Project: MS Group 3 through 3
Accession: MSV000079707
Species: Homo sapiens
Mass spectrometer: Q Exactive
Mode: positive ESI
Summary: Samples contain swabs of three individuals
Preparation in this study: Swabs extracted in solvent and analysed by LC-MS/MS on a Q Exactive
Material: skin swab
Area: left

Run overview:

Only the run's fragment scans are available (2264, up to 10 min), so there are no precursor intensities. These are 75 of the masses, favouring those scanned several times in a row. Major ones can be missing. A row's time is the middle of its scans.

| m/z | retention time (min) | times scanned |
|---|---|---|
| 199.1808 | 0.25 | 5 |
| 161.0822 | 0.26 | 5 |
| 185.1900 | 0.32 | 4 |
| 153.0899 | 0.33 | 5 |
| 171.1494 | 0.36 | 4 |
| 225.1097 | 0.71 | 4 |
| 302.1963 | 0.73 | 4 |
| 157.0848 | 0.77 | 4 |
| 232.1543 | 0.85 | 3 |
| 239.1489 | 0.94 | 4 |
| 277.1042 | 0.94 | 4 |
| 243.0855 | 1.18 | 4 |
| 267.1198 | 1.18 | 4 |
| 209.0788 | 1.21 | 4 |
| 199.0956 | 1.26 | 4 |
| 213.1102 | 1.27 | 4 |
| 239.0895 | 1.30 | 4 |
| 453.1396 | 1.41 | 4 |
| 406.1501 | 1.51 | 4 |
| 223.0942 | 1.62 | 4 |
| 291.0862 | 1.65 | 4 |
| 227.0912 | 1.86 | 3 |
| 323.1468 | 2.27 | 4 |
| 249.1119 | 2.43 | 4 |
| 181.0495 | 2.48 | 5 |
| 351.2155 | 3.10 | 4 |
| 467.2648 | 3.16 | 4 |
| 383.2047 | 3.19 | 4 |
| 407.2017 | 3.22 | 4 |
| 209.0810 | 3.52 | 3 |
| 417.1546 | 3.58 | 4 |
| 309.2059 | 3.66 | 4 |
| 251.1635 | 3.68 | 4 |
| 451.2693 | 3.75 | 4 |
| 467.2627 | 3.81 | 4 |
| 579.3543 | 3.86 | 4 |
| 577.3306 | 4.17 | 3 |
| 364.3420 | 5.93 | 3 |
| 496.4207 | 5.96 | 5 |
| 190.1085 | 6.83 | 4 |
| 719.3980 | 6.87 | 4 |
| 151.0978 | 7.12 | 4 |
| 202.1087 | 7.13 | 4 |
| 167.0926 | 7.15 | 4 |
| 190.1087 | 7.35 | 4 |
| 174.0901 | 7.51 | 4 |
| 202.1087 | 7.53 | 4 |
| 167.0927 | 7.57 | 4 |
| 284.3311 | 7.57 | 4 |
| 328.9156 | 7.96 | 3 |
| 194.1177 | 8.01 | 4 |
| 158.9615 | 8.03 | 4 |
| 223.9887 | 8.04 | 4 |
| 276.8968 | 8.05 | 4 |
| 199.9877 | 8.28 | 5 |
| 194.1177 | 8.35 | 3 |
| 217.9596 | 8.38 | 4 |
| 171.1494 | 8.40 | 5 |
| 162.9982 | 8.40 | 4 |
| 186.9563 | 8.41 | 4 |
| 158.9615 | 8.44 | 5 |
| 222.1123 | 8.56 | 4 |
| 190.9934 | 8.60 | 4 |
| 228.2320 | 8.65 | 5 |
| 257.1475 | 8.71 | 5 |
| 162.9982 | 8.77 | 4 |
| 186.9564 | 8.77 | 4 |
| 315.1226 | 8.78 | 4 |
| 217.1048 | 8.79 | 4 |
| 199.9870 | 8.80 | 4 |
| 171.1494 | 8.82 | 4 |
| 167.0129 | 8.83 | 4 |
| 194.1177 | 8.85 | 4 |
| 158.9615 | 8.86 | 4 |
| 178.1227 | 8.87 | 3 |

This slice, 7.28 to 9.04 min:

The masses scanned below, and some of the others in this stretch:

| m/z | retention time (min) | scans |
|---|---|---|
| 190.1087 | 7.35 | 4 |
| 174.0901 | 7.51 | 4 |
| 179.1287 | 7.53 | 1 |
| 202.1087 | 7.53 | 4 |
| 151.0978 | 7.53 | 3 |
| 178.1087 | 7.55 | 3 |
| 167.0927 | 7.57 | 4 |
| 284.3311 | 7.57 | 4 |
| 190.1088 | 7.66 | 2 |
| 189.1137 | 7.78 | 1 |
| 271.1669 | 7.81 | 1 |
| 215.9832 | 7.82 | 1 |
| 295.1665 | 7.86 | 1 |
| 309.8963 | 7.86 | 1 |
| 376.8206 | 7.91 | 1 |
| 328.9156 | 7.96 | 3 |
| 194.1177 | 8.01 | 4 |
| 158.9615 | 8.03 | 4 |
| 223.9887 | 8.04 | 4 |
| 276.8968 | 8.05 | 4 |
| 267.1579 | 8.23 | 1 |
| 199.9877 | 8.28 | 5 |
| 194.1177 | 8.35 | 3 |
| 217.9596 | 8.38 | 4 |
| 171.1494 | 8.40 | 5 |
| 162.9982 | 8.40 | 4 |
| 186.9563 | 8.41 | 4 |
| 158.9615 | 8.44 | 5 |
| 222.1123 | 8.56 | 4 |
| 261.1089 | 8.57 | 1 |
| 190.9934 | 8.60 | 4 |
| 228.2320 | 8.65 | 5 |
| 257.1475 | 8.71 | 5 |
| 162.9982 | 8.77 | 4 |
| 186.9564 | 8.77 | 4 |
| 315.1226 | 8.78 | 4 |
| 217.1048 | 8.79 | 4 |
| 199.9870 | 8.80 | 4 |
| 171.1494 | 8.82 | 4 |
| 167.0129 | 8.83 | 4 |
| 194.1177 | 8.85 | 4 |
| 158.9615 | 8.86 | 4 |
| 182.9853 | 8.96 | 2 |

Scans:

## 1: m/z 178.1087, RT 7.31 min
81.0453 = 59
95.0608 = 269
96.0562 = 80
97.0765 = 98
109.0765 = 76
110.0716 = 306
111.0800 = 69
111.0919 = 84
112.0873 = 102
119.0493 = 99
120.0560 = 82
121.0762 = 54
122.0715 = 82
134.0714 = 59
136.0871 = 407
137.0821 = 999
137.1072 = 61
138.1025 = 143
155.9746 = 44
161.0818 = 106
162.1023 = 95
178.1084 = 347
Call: Fragments: 137.0821 C6H9N4+, 136.0871 C7H10N3+. Composition C8H12N5+; not identified further.

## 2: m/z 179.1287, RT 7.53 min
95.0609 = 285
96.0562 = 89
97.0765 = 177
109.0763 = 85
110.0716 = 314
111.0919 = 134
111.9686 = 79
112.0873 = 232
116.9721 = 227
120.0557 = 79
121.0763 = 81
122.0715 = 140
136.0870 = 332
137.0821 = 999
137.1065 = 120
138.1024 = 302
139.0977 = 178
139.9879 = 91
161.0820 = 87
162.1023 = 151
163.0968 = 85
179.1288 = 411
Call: Fragments: 138.1024 C7H12N3+, 137.0821 C6H9N4+, 136.0870 C7H10N3+, 110.0716 C5H8N3+. Composition C9H15N4+; not identified further.

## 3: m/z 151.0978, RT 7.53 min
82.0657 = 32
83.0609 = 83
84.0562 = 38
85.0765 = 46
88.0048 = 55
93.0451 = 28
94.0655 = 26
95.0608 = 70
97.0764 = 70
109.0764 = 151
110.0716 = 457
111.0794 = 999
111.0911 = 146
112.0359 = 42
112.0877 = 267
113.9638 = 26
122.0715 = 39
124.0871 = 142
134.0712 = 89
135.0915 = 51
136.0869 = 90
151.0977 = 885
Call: Fragments: 112.0877 C5H10N3+, 110.0716 C5H8N3+, 109.0764 C6H9N2+. Composition C7H11N4+; not identified further.

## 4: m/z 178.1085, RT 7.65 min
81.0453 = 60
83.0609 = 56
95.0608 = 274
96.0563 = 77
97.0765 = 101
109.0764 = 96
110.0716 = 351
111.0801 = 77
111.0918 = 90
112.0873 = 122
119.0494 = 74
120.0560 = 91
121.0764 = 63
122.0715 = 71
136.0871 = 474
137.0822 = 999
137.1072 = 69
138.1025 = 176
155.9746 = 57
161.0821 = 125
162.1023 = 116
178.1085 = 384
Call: Fragments: 137.0822 C6H9N4+, 136.0871 C7H10N3+. Composition C8H12N5+; not identified further.

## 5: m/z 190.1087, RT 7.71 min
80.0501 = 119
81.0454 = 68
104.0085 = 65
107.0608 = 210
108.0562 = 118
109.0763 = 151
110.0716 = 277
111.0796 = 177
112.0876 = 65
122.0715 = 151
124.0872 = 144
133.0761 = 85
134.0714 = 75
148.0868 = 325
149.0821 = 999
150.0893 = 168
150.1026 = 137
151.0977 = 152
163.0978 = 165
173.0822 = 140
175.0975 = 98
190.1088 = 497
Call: Fragments: 149.0821 C7H9N4+, 148.0868 C8H10N3+. Composition C9H12N5+; not identified further.

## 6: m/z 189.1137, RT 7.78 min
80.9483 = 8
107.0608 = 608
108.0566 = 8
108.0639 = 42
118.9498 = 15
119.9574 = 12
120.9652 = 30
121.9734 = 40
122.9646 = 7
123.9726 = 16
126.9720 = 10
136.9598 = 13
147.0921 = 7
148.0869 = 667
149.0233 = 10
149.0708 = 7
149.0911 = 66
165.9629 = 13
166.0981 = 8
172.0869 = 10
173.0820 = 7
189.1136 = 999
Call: Fragment formulas: 148.0869 C8H10N3+, 107.0608 C6H7N2+. Composition C10H13N4+; not identified further.

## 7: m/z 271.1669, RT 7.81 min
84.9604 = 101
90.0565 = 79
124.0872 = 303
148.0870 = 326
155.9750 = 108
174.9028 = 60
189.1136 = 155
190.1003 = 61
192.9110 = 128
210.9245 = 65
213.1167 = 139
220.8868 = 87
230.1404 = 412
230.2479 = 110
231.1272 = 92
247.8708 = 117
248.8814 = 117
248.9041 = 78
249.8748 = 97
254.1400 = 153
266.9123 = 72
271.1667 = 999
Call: Precursor loses NH3 to 254.1400. Ion formula probably C14H19N6+. Another ion of the same compound would help confirm this.

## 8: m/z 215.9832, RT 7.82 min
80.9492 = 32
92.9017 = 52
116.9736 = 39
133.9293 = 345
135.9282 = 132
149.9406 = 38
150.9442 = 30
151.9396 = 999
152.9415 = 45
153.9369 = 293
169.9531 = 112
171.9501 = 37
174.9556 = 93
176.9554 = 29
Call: Likely inorganic or metal-containing ion.

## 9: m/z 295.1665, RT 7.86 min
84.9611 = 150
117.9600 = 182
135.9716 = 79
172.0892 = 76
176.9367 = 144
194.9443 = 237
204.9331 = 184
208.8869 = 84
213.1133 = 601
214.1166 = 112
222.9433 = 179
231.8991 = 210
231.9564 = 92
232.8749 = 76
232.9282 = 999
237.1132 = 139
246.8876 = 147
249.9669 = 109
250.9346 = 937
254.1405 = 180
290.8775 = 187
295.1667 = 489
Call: Ion formula probably C16H19N6+. A better scan would help confirm this. Much of the strong signal is not assigned to this ion.

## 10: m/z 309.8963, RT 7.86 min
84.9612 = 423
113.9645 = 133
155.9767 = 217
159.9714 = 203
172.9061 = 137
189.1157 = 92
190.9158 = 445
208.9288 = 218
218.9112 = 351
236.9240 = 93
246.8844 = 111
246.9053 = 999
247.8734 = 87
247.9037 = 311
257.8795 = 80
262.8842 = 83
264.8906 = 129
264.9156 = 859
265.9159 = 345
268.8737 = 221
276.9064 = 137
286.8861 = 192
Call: Likely inorganic or metal-containing ion.

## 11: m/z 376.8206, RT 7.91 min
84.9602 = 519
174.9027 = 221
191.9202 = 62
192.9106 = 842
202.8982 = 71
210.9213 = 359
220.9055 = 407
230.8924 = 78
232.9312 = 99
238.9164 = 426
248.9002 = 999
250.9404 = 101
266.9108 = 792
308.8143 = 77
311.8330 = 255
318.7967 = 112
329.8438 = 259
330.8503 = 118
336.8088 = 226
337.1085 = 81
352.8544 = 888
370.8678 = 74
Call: Likely inorganic or metal-containing ion.

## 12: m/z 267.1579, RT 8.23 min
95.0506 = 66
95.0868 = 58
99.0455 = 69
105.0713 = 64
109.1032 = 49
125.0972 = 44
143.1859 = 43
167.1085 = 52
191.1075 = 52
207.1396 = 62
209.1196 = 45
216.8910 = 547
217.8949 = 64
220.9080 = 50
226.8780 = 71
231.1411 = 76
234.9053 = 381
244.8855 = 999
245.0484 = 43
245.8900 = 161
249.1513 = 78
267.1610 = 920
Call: Ion formula probably C15H23O4+. The call may need more than this one scan. Much of the strong signal is not assigned to this ion.

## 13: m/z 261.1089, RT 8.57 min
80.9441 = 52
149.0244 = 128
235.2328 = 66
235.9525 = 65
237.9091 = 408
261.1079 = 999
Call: Likely inorganic or metal-containing ion. A better scan would help confirm this.

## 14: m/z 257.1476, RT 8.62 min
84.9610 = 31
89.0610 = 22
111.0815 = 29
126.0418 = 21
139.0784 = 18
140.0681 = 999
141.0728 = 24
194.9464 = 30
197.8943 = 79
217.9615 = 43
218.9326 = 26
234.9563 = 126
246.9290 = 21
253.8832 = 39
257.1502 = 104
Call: Composition C10H22N2NaO4+; not identified further.

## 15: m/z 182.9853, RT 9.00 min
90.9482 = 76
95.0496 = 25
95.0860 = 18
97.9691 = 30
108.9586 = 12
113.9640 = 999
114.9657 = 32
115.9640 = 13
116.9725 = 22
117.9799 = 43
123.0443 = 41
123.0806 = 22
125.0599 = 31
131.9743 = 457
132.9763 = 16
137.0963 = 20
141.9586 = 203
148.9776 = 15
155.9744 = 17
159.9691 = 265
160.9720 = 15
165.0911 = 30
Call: Likely inorganic or metal-containing ion.

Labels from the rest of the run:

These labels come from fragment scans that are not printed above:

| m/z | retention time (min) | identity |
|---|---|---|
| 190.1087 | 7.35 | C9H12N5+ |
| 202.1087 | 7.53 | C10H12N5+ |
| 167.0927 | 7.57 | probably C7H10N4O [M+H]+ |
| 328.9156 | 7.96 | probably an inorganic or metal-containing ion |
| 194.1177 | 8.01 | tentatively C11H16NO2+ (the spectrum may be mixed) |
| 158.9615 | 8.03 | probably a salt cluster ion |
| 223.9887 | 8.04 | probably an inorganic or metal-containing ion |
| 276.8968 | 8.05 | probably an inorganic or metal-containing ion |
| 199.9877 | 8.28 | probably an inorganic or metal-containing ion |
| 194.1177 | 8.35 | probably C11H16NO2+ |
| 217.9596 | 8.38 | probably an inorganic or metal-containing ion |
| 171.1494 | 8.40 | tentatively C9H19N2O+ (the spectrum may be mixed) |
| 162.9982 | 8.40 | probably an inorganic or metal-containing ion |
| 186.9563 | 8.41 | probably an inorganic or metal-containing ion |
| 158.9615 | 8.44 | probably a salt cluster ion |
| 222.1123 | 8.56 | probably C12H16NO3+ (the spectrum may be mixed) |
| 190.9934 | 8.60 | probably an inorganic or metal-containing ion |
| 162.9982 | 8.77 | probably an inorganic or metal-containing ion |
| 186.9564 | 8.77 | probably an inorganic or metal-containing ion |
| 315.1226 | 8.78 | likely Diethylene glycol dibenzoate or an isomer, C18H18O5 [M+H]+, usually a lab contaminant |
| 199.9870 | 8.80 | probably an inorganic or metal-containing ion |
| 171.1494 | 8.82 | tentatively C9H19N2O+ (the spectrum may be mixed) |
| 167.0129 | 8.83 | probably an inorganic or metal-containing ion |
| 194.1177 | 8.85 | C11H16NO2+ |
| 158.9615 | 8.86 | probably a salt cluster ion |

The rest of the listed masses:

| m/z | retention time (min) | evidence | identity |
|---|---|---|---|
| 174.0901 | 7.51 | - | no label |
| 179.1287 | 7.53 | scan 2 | C9H15N4+ |
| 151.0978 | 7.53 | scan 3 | C7H11N4+ |
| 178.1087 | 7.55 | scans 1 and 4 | C8H12N5+ |
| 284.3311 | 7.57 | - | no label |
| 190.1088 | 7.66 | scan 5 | C9H12N5+ |
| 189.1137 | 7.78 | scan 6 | C10H13N4+ |
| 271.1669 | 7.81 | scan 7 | tentatively C14H19N6+ |
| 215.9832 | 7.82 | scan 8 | probably an inorganic or metal-containing ion |
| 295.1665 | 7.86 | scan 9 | tentatively C16H19N6+ (the spectrum may be mixed) |
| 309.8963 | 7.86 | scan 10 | probably an inorganic or metal-containing ion |
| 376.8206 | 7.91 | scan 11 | probably an inorganic or metal-containing ion |
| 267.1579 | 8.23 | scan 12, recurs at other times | tentatively C15H23O4+ (the spectrum may be mixed) (perhaps background, or a peak's tail) |
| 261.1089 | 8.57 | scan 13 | probably an inorganic or metal-containing ion |
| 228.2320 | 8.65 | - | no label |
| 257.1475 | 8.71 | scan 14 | C10H22N2NaO4+ |
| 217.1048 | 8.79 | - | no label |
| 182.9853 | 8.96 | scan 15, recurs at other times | probably an inorganic or metal-containing ion (perhaps background, or a peak's tail) |